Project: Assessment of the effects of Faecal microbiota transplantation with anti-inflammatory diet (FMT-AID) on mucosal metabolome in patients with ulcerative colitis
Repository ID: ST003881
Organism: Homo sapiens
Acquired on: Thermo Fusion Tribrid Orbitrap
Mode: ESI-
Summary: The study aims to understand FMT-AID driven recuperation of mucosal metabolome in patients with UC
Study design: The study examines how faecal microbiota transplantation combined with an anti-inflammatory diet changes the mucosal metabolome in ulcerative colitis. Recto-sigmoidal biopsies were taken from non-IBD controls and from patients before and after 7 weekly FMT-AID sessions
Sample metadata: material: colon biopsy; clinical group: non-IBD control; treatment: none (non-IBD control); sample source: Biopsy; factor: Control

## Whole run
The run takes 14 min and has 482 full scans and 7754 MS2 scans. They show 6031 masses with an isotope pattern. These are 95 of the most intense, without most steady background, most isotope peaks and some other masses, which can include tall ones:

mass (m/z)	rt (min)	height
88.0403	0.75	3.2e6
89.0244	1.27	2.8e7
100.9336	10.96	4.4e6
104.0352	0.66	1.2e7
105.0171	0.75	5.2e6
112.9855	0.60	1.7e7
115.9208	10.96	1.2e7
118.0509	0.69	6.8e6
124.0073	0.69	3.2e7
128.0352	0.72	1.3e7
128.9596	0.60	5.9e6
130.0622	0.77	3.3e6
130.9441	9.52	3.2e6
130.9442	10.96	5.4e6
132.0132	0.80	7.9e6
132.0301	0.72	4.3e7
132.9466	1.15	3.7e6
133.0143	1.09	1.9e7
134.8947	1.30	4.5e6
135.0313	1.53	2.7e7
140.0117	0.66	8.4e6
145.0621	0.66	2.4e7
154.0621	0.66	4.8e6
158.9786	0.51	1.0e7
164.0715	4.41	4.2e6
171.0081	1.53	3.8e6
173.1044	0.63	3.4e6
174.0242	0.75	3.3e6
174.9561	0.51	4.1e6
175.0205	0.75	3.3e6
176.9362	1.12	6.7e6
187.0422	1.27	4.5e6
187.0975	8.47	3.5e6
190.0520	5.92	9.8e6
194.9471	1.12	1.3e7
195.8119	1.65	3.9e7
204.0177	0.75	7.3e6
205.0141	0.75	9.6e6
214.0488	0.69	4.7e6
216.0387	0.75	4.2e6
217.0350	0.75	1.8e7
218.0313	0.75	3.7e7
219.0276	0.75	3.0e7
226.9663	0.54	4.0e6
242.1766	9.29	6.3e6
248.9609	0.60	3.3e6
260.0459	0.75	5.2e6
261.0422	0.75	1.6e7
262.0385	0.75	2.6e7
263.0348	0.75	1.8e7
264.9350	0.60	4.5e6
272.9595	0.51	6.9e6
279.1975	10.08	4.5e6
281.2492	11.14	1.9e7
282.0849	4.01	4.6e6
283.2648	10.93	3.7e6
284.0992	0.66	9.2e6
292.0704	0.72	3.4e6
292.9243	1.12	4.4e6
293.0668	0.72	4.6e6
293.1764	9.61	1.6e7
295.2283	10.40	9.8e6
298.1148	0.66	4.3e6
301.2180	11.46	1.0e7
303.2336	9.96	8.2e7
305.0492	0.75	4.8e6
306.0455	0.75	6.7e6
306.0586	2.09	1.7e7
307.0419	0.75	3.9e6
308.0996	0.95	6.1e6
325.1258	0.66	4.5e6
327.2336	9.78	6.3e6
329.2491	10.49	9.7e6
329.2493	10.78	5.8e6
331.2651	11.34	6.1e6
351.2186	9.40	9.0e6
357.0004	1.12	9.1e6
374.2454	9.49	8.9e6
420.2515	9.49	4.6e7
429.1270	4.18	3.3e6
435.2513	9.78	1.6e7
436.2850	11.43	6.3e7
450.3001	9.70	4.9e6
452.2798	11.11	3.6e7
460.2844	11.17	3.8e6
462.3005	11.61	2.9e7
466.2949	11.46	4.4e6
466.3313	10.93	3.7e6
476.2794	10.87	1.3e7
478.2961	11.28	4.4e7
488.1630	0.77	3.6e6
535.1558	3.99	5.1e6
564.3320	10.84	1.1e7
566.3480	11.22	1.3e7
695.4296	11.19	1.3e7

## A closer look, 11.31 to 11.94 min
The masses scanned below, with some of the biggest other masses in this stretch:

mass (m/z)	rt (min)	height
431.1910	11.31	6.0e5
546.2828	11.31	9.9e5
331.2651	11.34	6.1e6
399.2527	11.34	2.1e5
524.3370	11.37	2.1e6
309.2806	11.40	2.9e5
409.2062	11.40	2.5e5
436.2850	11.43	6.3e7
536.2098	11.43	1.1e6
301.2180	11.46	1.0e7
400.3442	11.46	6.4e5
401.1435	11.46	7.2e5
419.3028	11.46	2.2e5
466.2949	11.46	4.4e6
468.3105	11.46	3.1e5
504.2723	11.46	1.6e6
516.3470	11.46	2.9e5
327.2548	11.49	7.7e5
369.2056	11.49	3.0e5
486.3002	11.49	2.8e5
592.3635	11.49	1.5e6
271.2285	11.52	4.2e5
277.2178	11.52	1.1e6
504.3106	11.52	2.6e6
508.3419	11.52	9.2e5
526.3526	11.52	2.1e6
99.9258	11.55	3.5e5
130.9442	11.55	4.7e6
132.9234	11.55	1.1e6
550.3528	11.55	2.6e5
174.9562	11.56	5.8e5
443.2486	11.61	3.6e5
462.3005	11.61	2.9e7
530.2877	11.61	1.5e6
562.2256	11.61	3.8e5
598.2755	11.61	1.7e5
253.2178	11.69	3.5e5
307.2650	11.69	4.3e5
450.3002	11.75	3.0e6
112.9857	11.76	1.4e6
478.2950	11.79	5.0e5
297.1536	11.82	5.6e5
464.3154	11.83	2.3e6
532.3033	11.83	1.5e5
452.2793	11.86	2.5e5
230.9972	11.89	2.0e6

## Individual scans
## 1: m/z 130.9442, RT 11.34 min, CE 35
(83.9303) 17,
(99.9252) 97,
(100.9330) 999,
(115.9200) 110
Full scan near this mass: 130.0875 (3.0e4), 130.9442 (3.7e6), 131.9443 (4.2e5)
Likely inorganic or metal-containing ion.

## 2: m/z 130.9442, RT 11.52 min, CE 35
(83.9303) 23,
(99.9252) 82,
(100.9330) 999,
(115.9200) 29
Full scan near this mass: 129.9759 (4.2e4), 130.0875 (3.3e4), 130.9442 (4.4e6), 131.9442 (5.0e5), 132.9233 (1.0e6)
Likely inorganic or metal-containing ion.

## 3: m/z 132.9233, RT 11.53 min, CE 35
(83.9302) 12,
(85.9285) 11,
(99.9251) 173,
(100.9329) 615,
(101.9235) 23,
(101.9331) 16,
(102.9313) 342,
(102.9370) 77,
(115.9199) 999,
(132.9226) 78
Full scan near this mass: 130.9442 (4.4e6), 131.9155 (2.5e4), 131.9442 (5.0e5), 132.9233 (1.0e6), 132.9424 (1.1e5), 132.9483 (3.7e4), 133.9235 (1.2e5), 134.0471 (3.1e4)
Likely inorganic or metal-containing ion.

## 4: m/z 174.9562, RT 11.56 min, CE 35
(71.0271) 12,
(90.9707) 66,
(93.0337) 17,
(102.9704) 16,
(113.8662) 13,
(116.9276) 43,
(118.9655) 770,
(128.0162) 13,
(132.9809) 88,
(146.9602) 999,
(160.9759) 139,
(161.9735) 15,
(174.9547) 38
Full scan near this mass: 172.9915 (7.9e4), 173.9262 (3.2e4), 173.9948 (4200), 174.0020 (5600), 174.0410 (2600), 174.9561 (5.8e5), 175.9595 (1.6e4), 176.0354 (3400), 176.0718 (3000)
Probably not a sample metabolite as such: calcium adduct ion, CaC3H3O6-.

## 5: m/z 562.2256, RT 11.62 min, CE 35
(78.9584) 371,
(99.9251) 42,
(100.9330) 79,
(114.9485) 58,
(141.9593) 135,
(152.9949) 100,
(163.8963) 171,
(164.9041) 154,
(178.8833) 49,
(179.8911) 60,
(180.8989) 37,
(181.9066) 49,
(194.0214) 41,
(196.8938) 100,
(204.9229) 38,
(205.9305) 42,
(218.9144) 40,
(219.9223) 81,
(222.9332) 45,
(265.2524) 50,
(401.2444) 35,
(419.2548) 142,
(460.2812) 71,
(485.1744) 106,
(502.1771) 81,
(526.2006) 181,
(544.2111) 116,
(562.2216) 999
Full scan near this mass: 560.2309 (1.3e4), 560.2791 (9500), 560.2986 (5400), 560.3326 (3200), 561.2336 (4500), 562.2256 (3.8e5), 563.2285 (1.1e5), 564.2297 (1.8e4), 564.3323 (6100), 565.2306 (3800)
Neutral losses: H2O to 544.2111, 2 H2O to 526.2006. No confident formula. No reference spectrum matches.

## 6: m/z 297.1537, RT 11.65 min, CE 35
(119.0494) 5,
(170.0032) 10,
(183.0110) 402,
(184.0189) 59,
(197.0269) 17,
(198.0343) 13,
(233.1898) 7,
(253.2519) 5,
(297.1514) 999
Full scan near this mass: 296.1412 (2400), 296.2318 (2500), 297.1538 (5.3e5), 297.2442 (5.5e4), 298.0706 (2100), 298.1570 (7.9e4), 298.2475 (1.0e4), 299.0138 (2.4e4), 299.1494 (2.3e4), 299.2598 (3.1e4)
Ion C16H25O3S-, likely [M-H]- of C16H26O3S; structure open. Class: Benzene and substituted derivatives.
Structure candidates for C16H26O3S [M-H]-, most likely first: 0.19 4-decan-3-ylbenzenesulfonic acid, CCCCCCCC(CC)c1ccc(S(=O)(=O)O)cc1; 0.07 4-decan-2-ylbenzenesulfonic acid, CCCCCCCCC(C)c1ccc(S(=O)(=O)O)cc1; 0.05 4-decylbenzenesulfonic acid, CCCCCCCCCCc1ccc(S(=O)(=O)O)cc1; 0.04 4-decan-5-ylbenzenesulfonic acid, CCCCCC(CCCC)c1ccc(S(=O)(=O)O)cc1; 0.04 C10-LAS, CCCCCCC(CCC)c1ccc(S(=O)(=O)O)cc1; 0.61 none of these
Fragment ions: 297.1514 = C16H25O3S- precursor; 197.0269 = C9H9O3S-; 184.0189 = C8H8O3S-•; 183.0110 = C8H7O3S-

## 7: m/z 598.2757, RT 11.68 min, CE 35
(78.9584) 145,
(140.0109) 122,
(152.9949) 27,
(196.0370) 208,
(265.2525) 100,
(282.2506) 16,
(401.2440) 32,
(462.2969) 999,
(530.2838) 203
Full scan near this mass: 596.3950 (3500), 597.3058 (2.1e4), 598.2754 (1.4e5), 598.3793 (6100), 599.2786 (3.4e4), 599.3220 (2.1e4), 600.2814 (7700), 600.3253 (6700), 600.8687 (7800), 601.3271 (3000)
Formula candidates: C24H45N3O12P-, score 0.11. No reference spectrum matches.

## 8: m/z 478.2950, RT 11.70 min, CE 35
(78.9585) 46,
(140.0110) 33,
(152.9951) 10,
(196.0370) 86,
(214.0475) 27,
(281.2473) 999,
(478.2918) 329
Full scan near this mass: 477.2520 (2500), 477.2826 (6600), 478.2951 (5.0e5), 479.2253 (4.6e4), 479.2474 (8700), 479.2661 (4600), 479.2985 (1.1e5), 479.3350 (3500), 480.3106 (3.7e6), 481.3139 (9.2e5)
lysophosphatidylethanolamine; LPE 18:1; C23H46NO7P; [M-H]-. Double-bond position and branching are not determined.
Fragment ions: 478.2918 = C23H45NO7P- precursor; 281.2473 = C18H33O2-; 196.0370 = C5H11NO5P-; 78.9585 = O3P-

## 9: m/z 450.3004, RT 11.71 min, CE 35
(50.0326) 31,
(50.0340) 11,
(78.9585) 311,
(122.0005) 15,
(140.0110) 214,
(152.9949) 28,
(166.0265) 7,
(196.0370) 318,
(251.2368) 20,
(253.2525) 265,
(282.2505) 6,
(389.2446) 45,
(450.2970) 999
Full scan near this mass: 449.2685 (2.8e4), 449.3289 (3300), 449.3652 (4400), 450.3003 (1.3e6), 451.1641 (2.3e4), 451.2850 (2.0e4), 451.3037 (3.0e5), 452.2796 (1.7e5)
The ion is C22H45NO6P-. Class: Glycerophospholipids.
Fragment ions: 450.2970 = C22H45NO6P- precursor; 389.2446 = C20H38O5P- (C2H7NO lost); 253.2525 = C17H33O-; 251.2368 = C17H31O-; 196.0370 = C5H11NO5P-; 152.9949 = C3H6O5P-; 140.0110 = C2H7NO4P-; 122.0005 = C2H5NO3P-; 78.9585 = O3P-

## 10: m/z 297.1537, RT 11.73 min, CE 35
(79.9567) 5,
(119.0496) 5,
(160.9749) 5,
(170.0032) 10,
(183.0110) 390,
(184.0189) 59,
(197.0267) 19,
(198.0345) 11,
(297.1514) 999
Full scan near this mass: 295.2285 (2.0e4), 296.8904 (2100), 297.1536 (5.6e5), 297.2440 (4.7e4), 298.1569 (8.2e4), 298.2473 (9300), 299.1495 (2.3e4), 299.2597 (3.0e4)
Ion C16H25O3S-, likely [M-H]- of C16H26O3S; structure open. Class: Benzene and substituted derivatives.
Structure candidates for C16H26O3S [M-H]-, most likely first: 0.19 4-decan-3-ylbenzenesulfonic acid, CCCCCCCC(CC)c1ccc(S(=O)(=O)O)cc1; 0.07 4-decan-2-ylbenzenesulfonic acid, CCCCCCCCC(C)c1ccc(S(=O)(=O)O)cc1; 0.05 4-decylbenzenesulfonic acid, CCCCCCCCCCc1ccc(S(=O)(=O)O)cc1; 0.04 4-decan-5-ylbenzenesulfonic acid, CCCCCC(CCCC)c1ccc(S(=O)(=O)O)cc1; 0.04 C10-LAS, CCCCCCC(CCC)c1ccc(S(=O)(=O)O)cc1; 0.61 none of these
Fragment ions: 297.1514 = C16H25O3S- precursor; 197.0267 = C9H9O3S-; 184.0189 = C8H8O3S-•; 183.0110 = C8H7O3S-

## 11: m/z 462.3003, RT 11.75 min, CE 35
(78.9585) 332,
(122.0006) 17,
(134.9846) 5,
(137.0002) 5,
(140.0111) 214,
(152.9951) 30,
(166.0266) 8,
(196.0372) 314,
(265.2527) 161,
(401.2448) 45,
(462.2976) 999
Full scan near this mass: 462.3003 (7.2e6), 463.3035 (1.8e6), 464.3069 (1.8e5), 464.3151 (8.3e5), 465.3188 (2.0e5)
The ion is C23H45NO6P-. Class: Glycerophospholipids.
Fragment ions: 462.2976 = C23H45NO6P- precursor; 401.2448 = C21H38O5P- (C2H7NO lost); 265.2527 = C18H33O-; 196.0372 = C5H11NO5P-; 152.9951 = C3H6O5P-; 140.0111 = C2H7NO4P-; 122.0006 = C2H5NO3P-; 78.9585 = O3P-

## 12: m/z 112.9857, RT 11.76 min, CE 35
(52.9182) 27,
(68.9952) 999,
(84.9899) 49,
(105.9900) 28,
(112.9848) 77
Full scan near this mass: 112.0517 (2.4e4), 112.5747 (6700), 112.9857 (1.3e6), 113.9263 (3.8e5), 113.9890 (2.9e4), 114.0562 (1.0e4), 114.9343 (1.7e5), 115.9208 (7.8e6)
Ion C2F3O2-, likely [M-H]- of C2HF3O2; structure open. Class: Carboxylic acids and derivatives.
Structure candidates for C2HF3O2 [M-H]-, most likely first: 0.49 Trifluoroacetic acid, O=C(O)C(F)(F)F; 0.14 2,2-difluoro-2-hydroxyacetyl fluoride, O=C(F)C(O)(F)F; 0.05 difluoromethyl carbonofluoridate, O=C(F)OC(F)F; 0.32 none of these
Fragment ions: 112.9848 = C2F3O2- precursor; 84.9899 = CF3O- (CO lost); 68.9952 = CF3- (CO2 lost)

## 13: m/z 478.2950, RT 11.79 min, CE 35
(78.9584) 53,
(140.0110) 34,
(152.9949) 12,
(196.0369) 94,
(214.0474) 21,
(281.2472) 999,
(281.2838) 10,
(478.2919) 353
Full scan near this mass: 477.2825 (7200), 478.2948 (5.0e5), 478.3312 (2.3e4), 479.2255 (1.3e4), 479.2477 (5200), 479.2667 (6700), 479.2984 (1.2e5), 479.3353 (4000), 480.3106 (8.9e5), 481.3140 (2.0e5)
[M-H]- of LPE 18:1, C23H46NO7P (rule-based lipid annotation). The chain is known only by its carbons and double bonds.
Fragment ions: 478.2919 = C23H45NO7P- precursor; 281.2472 = C18H33O2-; 196.0369 = C5H11NO5P-; 78.9584 = O3P-

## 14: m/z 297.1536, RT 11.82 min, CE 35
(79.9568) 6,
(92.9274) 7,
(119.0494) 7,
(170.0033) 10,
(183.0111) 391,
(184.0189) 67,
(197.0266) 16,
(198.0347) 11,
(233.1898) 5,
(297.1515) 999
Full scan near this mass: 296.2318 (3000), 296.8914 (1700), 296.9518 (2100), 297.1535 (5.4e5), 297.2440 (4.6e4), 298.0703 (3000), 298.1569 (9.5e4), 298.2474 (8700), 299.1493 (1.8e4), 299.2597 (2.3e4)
Ion C16H25O3S-, likely [M-H]- of C16H26O3S; structure open. Class: Benzene and substituted derivatives.
Structure candidates for C16H26O3S [M-H]-, most likely first: 0.19 4-decan-3-ylbenzenesulfonic acid, CCCCCCCC(CC)c1ccc(S(=O)(=O)O)cc1; 0.07 4-decan-2-ylbenzenesulfonic acid, CCCCCCCCC(C)c1ccc(S(=O)(=O)O)cc1; 0.05 4-decylbenzenesulfonic acid, CCCCCCCCCCc1ccc(S(=O)(=O)O)cc1; 0.04 4-decan-5-ylbenzenesulfonic acid, CCCCCC(CCCC)c1ccc(S(=O)(=O)O)cc1; 0.04 C10-LAS, CCCCCCC(CCC)c1ccc(S(=O)(=O)O)cc1; 0.61 none of these
Fragment ions: 297.1515 = C16H25O3S- precursor; 197.0266 = C9H9O3S-; 184.0189 = C8H8O3S-•; 183.0111 = C8H7O3S-

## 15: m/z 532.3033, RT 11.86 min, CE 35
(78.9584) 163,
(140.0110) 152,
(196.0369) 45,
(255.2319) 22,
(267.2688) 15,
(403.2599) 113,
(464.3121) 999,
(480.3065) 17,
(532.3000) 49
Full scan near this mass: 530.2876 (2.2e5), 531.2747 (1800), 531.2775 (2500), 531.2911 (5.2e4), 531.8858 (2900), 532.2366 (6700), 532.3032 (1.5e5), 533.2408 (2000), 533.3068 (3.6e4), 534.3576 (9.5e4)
Best ion formula, uncertain: C24H48NNaO8P-. Another ion of the same compound would help confirm this.
Fragment ions: 532.3000 = C24H48NNaO8P- precursor; 464.3121 = C23H47NO6P- (CHNaO2 lost); 403.2599 = C21H40O5P-; 78.9584 = O3P-

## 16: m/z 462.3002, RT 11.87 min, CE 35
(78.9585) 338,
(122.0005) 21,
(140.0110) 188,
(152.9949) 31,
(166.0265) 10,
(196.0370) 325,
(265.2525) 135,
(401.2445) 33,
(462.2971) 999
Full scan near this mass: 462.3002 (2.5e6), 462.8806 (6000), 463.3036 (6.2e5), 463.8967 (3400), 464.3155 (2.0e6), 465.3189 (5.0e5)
The ion is C23H45NO6P-. Class: Glycerophospholipids.
Fragment ions: 462.2971 = C23H45NO6P- precursor; 401.2445 = C21H38O5P- (C2H7NO lost); 265.2525 = C18H33O-; 196.0370 = C5H11NO5P-; 152.9949 = C3H6O5P-; 140.0110 = C2H7NO4P-; 122.0005 = C2H5NO3P-; 78.9585 = O3P-

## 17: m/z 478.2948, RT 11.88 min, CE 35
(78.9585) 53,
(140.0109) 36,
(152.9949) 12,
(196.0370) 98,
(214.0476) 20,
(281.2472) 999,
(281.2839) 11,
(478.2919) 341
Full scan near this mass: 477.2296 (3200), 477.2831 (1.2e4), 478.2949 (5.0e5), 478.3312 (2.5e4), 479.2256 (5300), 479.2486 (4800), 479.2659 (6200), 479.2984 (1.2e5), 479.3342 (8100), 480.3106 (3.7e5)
Level 3: LPE 18:1 | C23H46NO7P | [M-H]-.
Fragment ions: 478.2919 = C23H45NO7P- precursor; 281.2472 = C18H33O2-; 196.0370 = C5H11NO5P-; 78.9585 = O3P-

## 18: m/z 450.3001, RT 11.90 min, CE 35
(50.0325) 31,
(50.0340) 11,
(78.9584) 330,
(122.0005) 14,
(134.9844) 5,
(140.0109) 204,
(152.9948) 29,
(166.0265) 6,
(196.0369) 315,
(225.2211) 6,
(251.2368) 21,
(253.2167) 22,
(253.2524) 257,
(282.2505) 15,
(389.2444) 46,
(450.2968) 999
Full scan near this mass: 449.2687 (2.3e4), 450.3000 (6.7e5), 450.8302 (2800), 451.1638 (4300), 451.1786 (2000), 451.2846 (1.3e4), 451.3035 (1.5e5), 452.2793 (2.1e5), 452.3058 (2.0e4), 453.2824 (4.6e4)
The ion is C22H45NO6P-. Class: Glycerophospholipids.
Fragment ions: 450.2968 = C22H45NO6P- precursor; 389.2444 = C20H38O5P- (C2H7NO lost); 253.2524 = C17H33O-; 253.2167 = C16H29O2-; 251.2368 = C17H31O-; 196.0369 = C5H11NO5P-; 152.9948 = C3H6O5P-; 140.0109 = C2H7NO4P-; 122.0005 = C2H5NO3P-; 78.9584 = O3P-

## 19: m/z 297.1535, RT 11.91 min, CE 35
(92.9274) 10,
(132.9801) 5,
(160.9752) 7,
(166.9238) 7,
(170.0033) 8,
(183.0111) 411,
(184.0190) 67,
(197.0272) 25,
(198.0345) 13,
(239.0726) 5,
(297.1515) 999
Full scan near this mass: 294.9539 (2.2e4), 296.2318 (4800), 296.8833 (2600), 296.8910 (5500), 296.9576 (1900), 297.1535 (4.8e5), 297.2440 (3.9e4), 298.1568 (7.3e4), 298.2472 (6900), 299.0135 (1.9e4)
Ion C16H25O3S-, likely [M-H]- of C16H26O3S; structure open. Class: Benzene and substituted derivatives.
Structure candidates for C16H26O3S [M-H]-, most likely first: 0.19 4-decan-3-ylbenzenesulfonic acid, CCCCCCCC(CC)c1ccc(S(=O)(=O)O)cc1; 0.07 4-decan-2-ylbenzenesulfonic acid, CCCCCCCCC(C)c1ccc(S(=O)(=O)O)cc1; 0.05 4-decylbenzenesulfonic acid, CCCCCCCCCCc1ccc(S(=O)(=O)O)cc1; 0.04 4-decan-5-ylbenzenesulfonic acid, CCCCCC(CCCC)c1ccc(S(=O)(=O)O)cc1; 0.04 C10-LAS, CCCCCCC(CCC)c1ccc(S(=O)(=O)O)cc1; 0.61 none of these
Fragment ions: 297.1515 = C16H25O3S- precursor; 197.0272 = C9H9O3S-; 184.0190 = C8H8O3S-•; 183.0111 = C8H7O3S-

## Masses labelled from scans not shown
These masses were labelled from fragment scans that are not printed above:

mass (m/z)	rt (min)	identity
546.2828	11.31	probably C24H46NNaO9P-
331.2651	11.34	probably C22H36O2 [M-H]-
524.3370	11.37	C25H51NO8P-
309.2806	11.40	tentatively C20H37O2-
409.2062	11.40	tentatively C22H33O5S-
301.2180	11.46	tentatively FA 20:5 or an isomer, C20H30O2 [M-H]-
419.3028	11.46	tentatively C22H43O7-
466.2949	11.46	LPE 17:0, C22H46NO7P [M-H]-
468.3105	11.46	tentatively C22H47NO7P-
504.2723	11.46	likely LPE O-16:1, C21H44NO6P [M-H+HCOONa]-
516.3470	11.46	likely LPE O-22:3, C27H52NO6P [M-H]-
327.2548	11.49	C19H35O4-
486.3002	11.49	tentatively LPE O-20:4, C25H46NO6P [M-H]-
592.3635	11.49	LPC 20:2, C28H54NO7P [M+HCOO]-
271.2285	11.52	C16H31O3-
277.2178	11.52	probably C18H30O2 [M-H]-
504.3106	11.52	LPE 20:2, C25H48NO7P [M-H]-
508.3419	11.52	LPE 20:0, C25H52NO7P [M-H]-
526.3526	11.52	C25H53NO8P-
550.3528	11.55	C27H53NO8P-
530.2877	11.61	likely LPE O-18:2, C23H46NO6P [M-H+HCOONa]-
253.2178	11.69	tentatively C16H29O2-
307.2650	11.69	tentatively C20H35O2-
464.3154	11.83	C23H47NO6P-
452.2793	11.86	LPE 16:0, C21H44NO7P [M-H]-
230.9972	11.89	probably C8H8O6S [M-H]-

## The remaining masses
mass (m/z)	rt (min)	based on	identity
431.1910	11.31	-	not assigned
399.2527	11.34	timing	probably [M-H+HCOONa]- of the molecule that gives 331.2651 (C22H36O2)
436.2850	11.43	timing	probably [M-H]- of the molecule that gives 504.2723 (likely LPE O-16:1)
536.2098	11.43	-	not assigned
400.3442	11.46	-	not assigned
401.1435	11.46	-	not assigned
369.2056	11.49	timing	probably [M-H+HCOONa]- of the molecule that gives 301.2180 (tentatively FA 20:5 or an isomer)
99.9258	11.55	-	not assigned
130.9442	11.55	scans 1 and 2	probably an inorganic or metal-containing ion
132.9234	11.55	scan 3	probably an inorganic or metal-containing ion
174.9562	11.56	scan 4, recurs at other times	probably a calcium adduct ion (perhaps background, or a peak's tail)
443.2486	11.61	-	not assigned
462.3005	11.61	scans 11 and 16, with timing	probably [M-H]- of the molecule that gives 530.2877 (likely LPE O-18:2)
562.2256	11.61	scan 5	not assigned
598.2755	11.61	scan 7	not assigned
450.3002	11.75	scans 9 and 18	C22H45NO6P-
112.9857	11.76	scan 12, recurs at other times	probably C2HF3O2 [M-H]- (perhaps background, or a peak's tail)
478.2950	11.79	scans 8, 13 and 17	LPE 18:1, C23H46NO7P [M-H]-
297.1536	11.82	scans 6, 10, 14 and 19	probably C16H26O3S [M-H]-
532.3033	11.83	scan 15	tentatively C24H48NNaO8P-

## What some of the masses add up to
- At 11.34 min, 2 masses probably come from one molecule, C22H36O2: 331.2651 [M-H]- and 399.2527 [M-H+HCOONa]-.
- At 11.46 min, 2 masses probably come from one molecule, likely LPE O-16:1 (C21H44NO6P): 504.2723 [M-H+HCOONa]- and 436.2850 [M-H]-.
- At 11.46 min, 2 masses probably come from one molecule, tentatively FA 20:5 or an isomer (C20H30O2): 301.2180 [M-H]- and 369.2056 [M-H+HCOONa]-.
- At 11.61 min, 2 masses probably come from one molecule, likely LPE O-18:2 (C23H46NO6P): 530.2877 [M-H+HCOONa]- and 462.3005 [M-H]-.